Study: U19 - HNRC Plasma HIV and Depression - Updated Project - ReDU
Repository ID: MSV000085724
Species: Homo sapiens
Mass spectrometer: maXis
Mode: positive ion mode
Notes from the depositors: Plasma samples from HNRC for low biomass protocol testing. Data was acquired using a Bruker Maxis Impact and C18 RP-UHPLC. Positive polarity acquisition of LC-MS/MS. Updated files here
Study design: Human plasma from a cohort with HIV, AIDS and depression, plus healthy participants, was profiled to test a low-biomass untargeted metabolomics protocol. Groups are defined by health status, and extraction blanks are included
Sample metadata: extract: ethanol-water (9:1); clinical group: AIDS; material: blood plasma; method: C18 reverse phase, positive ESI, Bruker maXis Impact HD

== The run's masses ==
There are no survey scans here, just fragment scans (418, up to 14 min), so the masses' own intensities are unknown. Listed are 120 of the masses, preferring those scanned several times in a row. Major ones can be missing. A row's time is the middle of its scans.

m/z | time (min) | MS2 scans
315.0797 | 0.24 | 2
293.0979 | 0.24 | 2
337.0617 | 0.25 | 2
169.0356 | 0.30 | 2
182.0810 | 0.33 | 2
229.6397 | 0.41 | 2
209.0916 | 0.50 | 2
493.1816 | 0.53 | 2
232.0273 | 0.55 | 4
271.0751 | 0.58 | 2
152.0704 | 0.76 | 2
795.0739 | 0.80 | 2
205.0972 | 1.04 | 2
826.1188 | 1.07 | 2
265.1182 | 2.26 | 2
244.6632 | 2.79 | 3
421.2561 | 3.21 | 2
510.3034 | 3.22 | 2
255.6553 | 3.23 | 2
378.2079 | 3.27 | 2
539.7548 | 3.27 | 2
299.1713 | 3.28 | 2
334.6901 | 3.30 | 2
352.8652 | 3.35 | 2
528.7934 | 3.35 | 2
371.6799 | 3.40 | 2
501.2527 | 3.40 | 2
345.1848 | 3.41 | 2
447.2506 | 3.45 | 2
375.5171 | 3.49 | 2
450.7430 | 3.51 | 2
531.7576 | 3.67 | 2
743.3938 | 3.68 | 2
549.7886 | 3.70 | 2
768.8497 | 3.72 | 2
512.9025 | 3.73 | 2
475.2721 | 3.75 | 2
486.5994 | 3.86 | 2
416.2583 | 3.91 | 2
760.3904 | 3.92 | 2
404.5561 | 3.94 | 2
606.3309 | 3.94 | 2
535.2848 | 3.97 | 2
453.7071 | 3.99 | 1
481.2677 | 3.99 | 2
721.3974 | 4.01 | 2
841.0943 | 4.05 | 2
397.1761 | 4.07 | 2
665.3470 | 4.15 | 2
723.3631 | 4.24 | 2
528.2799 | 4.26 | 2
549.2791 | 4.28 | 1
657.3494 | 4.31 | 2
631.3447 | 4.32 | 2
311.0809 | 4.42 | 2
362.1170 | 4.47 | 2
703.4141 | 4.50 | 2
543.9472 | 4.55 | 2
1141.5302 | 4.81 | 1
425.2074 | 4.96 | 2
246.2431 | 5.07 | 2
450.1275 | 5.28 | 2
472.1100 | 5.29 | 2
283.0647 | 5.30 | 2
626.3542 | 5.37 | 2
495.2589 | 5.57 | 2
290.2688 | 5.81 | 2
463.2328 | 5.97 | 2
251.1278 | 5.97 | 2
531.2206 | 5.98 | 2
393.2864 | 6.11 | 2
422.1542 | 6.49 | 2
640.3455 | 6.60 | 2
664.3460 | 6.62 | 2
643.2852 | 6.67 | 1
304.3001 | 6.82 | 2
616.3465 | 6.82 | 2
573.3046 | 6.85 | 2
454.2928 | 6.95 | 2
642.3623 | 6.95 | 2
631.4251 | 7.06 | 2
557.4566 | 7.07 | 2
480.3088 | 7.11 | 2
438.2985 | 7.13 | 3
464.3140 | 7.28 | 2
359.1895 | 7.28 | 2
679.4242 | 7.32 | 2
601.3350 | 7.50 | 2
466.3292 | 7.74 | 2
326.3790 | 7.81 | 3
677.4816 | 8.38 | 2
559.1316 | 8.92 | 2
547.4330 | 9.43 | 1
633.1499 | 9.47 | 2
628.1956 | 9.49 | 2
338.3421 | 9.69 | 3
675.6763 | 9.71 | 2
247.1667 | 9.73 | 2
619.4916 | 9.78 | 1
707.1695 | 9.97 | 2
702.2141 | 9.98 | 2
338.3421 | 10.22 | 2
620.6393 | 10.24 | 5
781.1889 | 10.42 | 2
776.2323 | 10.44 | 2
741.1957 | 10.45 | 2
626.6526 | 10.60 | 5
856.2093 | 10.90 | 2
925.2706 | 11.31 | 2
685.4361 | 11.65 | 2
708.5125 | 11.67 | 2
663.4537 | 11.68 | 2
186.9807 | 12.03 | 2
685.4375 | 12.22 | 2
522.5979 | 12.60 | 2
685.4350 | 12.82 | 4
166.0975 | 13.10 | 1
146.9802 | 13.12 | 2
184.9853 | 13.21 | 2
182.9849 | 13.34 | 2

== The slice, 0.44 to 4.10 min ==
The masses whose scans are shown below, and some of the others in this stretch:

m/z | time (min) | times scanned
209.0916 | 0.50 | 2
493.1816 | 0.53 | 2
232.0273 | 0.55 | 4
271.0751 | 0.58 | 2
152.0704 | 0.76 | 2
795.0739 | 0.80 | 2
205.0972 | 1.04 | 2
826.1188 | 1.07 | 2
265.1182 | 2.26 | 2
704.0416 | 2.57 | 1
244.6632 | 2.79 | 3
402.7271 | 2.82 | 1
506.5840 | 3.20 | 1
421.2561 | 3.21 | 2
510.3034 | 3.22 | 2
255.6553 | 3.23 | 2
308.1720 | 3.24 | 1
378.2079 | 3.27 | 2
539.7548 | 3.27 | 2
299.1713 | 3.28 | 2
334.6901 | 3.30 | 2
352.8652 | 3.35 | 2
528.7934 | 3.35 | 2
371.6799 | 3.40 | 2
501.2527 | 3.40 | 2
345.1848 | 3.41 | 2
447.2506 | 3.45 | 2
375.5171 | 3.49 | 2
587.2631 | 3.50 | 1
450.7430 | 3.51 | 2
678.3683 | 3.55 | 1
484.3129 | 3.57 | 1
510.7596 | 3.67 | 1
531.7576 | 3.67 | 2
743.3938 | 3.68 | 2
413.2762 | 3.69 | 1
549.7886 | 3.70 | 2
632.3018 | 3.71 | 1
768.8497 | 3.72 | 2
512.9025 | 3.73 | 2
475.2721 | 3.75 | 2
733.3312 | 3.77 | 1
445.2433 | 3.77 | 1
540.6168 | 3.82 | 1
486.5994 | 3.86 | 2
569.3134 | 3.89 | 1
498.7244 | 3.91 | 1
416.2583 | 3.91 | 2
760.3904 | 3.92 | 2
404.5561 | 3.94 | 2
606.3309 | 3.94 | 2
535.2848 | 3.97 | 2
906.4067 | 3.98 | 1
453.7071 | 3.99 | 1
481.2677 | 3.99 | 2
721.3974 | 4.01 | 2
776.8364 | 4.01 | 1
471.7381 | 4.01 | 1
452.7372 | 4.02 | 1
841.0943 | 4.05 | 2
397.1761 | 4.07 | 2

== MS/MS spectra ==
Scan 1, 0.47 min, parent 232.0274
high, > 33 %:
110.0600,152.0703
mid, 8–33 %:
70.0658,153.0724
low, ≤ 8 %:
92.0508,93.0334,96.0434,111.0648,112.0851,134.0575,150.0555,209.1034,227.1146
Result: Likely Paracetamol sulfate, CC(=O)Nc1ccc(OS(=O)(=O)O)cc1 (C8H9NO5S, [M+H]+). (p = 0.75). Likely class: Organic sulfuric acids and derivatives.
Peak assignments:
70.0658 C4H8N+
93.0334 C6H5O+
110.0600 C6H8NO+
150.0555 C8H8NO2+ (*Oc1ccc(NC(C)=O)cc1)
152.0703 C8H10NO2+ (*Oc1ccc(NC(C)=O)cc1)
Ranked candidates for C8H9NO5S [M+H]+:
75% Paracetamol sulfate, CC(=O)Nc1ccc(OS(=O)(=O)O)cc1
25% not listed

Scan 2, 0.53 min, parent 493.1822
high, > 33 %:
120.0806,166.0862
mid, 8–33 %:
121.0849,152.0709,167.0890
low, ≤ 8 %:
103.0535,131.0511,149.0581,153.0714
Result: Fragments with one fitting formula: 152.0709 C8H10NO2+, 120.0806 C8H10N+. Formula: undetermined. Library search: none.

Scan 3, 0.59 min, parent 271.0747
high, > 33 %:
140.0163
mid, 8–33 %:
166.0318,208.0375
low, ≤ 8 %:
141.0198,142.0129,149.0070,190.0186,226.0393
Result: Likely formula C11H14N2O4S ([M+H]+, ion C11H15N2O4S+). (p = 0.91).
Peak assignments:
140.0163 C6H6NOS+
142.0129 C5H4NO4+
166.0318 C8H8NOS+
Ranked candidates for C11H14N2O4S [M+H]+:
42% 3-(Cystein-S-yl)paracetamol, CC(=O)Nc1ccc(O)c(SCC(N)C(=O)O)c1
6% O=C(O)C1COCCN1C(=O)CCc1cscn1
4% O=C(O)C1CN(C(=O)CCc2cscn2)CCO1
48% not listed

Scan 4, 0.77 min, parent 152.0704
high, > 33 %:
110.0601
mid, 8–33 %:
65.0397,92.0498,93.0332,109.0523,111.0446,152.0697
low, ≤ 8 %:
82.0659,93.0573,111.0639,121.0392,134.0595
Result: Acetaminophen, CC(=O)Nc1ccc(O)cc1; C8H9NO2, [M+H]+. No standard was run. (p = 0.94).
Peak assignments:
82.0659 C5H8N+
92.0498 C6H6N+
93.0332 C6H5O+ (*c1ccc(O)cc1)
109.0523 C6H7NO+•
110.0601 C6H8NO+
111.0446 C6H7O2+
134.0595 C8H8NO+
152.0697 C8H10NO2+ (precursor)
Ranked candidates for C8H9NO2 [M+H]+:
94% Acetaminophen, CC(=O)Nc1ccc(O)cc1
6% not listed

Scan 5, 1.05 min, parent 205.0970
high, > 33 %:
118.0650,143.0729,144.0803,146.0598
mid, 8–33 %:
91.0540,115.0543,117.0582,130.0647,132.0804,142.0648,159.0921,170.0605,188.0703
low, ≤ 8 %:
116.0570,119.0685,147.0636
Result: Putatively Tryptophan (C11H12N2O2, [M+H]+): NC(Cc1c[nH]c2ccccc12)C(=O)O. (Organoheterocyclic compounds > Indoles and derivatives).
Peak assignments:
91.0540 C7H7+
115.0543 C9H7+
117.0582 C8H7N+•
118.0650 C8H8N+ (*c1c[nH]c2ccccc12)
130.0647 C9H8N+ indolylmethyl (quinolinium)
132.0804 C9H10N+ (*Cc1c[nH]c2ccccc12)
142.0648 C10H8N+
143.0729 C10H9N+•
144.0803 C10H10N+
146.0598 C9H8NO+
159.0921 C10H11N2+ tryptophan immonium
170.0605 C11H8NO+
188.0703 C11H10NO2+

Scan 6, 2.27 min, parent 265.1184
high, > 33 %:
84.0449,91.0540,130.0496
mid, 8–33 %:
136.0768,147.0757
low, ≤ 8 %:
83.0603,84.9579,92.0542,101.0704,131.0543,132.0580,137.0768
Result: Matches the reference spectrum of Phenylacetylglutamine. Formula C13H16N2O4, ion [M+H]+, structure N=C(O)CCC(N=C(O)Cc1ccccc1)C(=O)O. Compound class: Carboxylic acids and derivatives.
Peak assignments:
83.0603 C4H7N2+
84.0449 C4H6NO+
91.0540 C7H7+ benzyl/tropylium
130.0496 C5H8NO3+ (*C(CCC(=N)O)C(=O)O)
147.0757 C5H11N2O3+

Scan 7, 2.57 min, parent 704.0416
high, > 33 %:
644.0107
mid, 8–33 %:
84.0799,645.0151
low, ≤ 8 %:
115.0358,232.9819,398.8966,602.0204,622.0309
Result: Best formula C19H21ClF3N3O20 as [M+H]+; not identified further.
Peak assignments:
84.0799 C5H10N+
644.0107 C18H18ClF3NO19+

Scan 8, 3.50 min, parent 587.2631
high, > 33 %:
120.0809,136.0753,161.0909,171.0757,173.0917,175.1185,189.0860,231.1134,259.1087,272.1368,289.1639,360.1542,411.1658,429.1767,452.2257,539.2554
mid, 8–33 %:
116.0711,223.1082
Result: C29H32FN10O3+ fits the precursor's mass; [M+H]+ of C29H31FN10O3. Structure not assigned.
Peak assignments:
116.0711 C5H10NO2+
136.0753 C8H10NO+
171.0757 C7H11N2O3+
173.0917 C7H13N2O3+
175.1185 C6H15N4O2+
223.1082 C11H15N2O3+
259.1087 C14H15N2O3+
360.1542 C17H16N10+•
411.1658 C22H19N8O+
429.1767 C22H21N8O2+

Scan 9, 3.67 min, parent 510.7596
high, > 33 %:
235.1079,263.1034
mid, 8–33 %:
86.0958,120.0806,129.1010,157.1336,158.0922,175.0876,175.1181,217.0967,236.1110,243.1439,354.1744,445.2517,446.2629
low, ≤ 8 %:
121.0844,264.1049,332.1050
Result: Fragments with one fitting formula: 158.0922 C6H12N3O2+, 157.1336 C8H17N2O+, 120.0806 C8H10N+, 86.0958 C5H12N+. Formula: undetermined. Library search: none.

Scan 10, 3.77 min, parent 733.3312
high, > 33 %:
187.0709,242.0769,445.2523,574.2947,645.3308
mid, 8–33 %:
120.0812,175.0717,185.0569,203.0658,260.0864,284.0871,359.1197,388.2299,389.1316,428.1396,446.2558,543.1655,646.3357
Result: Fragments with one fitting formula: 120.0812 C8H10N+. Formula: undetermined. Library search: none.

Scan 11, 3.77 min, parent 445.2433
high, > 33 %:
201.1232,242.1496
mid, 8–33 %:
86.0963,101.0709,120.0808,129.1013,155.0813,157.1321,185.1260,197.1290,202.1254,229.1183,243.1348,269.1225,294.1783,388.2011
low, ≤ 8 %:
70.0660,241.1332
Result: Fragments with one fitting formula: 155.0813 C7H11N2O2+, 120.0808 C8H10N+, 101.0709 C4H9N2O+, 86.0963 C5H12N+. Formula: undetermined. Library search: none.

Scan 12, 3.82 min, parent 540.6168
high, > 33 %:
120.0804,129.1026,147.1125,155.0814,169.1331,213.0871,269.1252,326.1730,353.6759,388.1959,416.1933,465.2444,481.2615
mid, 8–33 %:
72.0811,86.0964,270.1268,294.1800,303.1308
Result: Fragments with one fitting formula: 155.0814 C7H11N2O2+, 147.1125 C6H15N2O2+, 129.1026 C6H13N2O+, 120.0804 C8H10N+, 86.0964 C5H12N+, 72.0811 C4H10N+. Formula: undetermined. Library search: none.

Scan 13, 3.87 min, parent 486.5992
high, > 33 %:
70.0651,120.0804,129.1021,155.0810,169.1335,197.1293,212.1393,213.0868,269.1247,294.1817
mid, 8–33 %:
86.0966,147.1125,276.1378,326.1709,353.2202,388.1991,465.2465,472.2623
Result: Fragments with one fitting formula: 169.1335 C9H17N2O+, 147.1125 C6H15N2O2+, 129.1021 C6H13N2O+, 120.0804 C8H10N+, 86.0966 C5H12N+, 70.0651 C4H8N+. Formula: undetermined. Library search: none.

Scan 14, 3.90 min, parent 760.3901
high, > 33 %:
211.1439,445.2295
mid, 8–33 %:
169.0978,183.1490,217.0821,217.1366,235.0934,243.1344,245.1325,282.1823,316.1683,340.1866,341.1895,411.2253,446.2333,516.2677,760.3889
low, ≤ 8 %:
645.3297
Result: Likely formula C33H57N7O11S ([M+H]+, ion C33H58N7O11S+). (p = 0.74). Likely class: Polypeptides.
Peak assignments:
169.0978 C8H13N2O2+
183.1490 C10H19N2O+
211.1439 C11H19N2O2+
217.0821 C8H13N2O5+
217.1366 C10H21N2OS+
235.0934 C9H11N6O2+
445.2295 C19H33N4O8+
760.3889 C33H58N7O11S+ (precursor)

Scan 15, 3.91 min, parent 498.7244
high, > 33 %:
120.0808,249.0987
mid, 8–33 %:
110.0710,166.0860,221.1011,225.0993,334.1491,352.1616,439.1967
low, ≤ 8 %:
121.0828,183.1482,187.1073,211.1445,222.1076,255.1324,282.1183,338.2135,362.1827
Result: Fragments with one fitting formula: 120.0808 C8H10N+, 110.0710 C5H8N3+. Formula: undetermined. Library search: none.

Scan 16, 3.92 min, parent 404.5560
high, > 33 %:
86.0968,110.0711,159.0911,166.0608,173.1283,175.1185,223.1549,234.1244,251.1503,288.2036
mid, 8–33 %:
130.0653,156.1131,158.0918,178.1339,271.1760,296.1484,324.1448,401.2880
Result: Fragments with one fitting formula: 173.1283 C8H17N2O2+, 159.0911 C10H11N2+, 158.0918 C6H12N3O2+, 156.1131 C7H14N3O+, 130.0653 C9H8N+, 110.0711 C5H8N3+, 86.0968 C5H12N+. Formula: undetermined. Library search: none.

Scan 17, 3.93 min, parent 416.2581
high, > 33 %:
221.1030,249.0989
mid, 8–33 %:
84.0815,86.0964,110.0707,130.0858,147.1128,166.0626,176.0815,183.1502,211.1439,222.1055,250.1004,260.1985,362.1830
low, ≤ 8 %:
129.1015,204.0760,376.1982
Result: Fragments with one fitting formula: 147.1128 C6H15N2O2+, 110.0707 C5H8N3+, 86.0964 C5H12N+. Formula: undetermined. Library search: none.

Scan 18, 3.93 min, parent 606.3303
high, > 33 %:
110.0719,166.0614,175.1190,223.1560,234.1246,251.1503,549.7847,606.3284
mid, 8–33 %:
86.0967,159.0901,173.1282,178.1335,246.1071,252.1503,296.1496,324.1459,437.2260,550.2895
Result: Fragments with one fitting formula: 173.1282 C8H17N2O2+, 86.0967 C5H12N+. Formula: undetermined. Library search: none.

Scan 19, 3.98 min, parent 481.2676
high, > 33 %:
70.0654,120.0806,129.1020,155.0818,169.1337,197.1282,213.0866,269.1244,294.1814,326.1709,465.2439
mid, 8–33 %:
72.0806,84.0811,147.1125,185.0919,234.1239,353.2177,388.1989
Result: Fragments with one fitting formula: 169.1337 C9H17N2O+, 155.0818 C7H11N2O2+, 147.1125 C6H15N2O2+, 129.1020 C6H13N2O+, 120.0806 C8H10N+, 84.0811 C5H10N+, 72.0806 C4H10N+, 70.0654 C4H8N+. Formula: undetermined. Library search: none.

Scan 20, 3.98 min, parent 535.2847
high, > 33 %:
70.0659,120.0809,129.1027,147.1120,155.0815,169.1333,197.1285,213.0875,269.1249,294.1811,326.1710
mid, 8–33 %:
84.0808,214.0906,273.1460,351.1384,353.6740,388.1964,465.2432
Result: Fragments with one fitting formula: 169.1333 C9H17N2O+, 155.0815 C7H11N2O2+, 129.1027 C6H13N2O+, 120.0809 C8H10N+, 84.0808 C5H10N+. Formula: undetermined. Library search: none.

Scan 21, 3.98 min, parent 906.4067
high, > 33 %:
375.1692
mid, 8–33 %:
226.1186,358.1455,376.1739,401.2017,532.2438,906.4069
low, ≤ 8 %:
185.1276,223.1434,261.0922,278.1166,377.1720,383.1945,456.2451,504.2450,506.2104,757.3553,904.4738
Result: Tentatively CSCCC(NC(=O)C(CCC(N)=O)NC(=O)C1CCCN1C(=O)C(CCSC)NC(=O)C(CC(=O)O)NC(=O)C(NC(=O)C(CC(C)C)NC(=O)C(C)N)C(C)O)C(=O)O or a related isomer (C37H63N9O13S2, [M+H]+). (p = 0.52).
Peak assignments:
185.1276 C9H17N2O2+
906.4069 C37H64N9O13S2+ (precursor)
Ranked candidates for C37H63N9O13S2 [M+H]+:
40% CSCCC(NC(=O)C(CCC(N)=O)NC(=O)C1CCCN1C(=O)C(CCSC)NC(=O)C(CC(=O)O)NC(=O)C(NC(=O)C(CC(C)C)NC(=O)C(C)N)C(C)O)C(=O)O
3% CSCCC(NC(=O)C(CCC(N)=O)NC(=O)C1CCCN1C(=O)C(CCSC)NC(=O)C(CC(=O)O)NC(=O)C(NC(=O)C(C)NC(=O)C(N)CC(C)C)C(C)O)C(=O)O (in silico)
57% not listed

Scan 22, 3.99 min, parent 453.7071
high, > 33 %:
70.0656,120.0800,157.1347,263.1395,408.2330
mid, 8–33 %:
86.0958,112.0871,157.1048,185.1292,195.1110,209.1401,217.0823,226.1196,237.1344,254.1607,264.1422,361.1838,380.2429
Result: Fragments with one fitting formula: 120.0800 C8H10N+, 112.0871 C5H10N3+, 86.0958 C5H12N+, 70.0656 C4H8N+. Formula: undetermined. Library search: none.

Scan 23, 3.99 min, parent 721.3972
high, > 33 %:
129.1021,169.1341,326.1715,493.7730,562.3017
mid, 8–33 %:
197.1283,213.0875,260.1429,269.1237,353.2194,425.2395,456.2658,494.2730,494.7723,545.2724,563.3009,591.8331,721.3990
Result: Fragments with one fitting formula: 169.1341 C9H17N2O+, 129.1021 C6H13N2O+. Formula: undetermined. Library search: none.

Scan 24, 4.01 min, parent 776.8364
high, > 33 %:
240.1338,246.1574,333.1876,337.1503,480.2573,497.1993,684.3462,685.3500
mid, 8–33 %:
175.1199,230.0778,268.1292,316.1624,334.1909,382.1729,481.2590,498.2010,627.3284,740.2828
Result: Formula: undetermined. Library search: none.

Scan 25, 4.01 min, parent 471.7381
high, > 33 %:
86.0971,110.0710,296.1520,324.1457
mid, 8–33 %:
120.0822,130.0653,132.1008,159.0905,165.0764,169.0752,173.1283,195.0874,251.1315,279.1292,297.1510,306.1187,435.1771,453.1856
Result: Fragments with one fitting formula: 173.1283 C8H17N2O2+, 130.0653 C9H8N+, 110.0710 C5H8N3+, 86.0971 C5H12N+. Formula: undetermined. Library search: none.

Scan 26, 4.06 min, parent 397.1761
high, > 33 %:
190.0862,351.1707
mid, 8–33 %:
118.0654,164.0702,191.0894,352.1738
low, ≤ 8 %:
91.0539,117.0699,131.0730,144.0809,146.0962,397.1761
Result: Neutral formula C22H24N2O5 ([M+H]+); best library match Benazeprilat, SMILES O=C(O)CN1C(=O)C(NC(CCc2ccccc2)C(=O)O)CCc2ccccc21.
Peak assignments:
91.0539 C7H7+ benzyl/tropylium
117.0699 C9H9+
118.0654 C8H8N+
144.0809 C10H10N+
146.0962 C10H12N+
164.0702 C9H10NO2+
190.0862 C11H12NO2+
351.1707 C21H23N2O3+
397.1761 C22H25N2O5+ (precursor)

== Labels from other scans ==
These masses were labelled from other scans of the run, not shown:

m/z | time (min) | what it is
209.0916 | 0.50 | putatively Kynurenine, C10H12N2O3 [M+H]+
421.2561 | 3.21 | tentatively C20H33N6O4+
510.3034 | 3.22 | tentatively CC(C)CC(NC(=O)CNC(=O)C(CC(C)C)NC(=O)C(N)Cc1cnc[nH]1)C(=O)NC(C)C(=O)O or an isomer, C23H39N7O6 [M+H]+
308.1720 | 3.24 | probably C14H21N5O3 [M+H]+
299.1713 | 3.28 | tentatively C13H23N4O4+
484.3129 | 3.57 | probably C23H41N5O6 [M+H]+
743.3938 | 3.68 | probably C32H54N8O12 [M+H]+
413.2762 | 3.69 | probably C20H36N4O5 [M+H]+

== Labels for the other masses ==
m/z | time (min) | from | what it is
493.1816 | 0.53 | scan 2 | no label
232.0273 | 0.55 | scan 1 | likely Paracetamol sulfate, C8H9NO5S [M+H]+
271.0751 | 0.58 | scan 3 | probably C11H14N2O4S [M+H]+
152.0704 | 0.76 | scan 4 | Acetaminophen, C8H9NO2 [M+H]+
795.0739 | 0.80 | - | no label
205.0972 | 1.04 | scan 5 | putatively Tryptophan, C11H12N2O2 [M+H]+
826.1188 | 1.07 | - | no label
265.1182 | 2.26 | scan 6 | putatively Phenylacetylglutamine, C13H16N2O4 [M+H]+
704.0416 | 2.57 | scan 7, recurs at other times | probably C19H21ClF3N3O20 [M+H]+ (perhaps background, or a peak's tail)
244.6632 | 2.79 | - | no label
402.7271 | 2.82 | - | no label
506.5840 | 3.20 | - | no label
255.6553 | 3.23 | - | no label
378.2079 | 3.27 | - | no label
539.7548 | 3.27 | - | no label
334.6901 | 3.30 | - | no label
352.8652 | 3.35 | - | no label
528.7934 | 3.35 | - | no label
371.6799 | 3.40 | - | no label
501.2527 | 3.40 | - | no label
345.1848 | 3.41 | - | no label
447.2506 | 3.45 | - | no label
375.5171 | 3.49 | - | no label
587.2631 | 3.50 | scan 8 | probably C29H31FN10O3 [M+H]+
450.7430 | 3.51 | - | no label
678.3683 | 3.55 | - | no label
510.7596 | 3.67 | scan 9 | no label
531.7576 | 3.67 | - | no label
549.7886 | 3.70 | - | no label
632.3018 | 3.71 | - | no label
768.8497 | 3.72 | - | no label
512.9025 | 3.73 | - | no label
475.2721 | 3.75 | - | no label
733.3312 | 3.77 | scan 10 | no label
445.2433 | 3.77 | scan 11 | no label
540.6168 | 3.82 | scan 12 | no label
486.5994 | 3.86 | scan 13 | no label
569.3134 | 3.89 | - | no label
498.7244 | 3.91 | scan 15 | no label
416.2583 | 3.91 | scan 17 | no label
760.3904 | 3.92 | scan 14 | probably C33H57N7O11S [M+H]+
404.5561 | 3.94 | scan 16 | no label
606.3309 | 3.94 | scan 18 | no label
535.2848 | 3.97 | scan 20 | no label
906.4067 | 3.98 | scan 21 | tentatively CSCCC(NC(=O)C(CCC(N)=O)NC(=O)C1CCCN1C(=O)C(CCSC)NC(=O)C(CC(=O)O)NC(=O)C(NC(=O)C(CC(C)C)NC(=O)C(C)N)C(C)O)C(=O)O or an isomer, C37H63N9O13S2 [M+H]+
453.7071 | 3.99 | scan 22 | no label
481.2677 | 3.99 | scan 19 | no label
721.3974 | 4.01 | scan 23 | no label
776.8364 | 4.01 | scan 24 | no label
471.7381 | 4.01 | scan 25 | no label
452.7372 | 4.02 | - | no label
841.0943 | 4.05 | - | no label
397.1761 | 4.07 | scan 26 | putatively Benazeprilat, C22H24N2O5 [M+H]+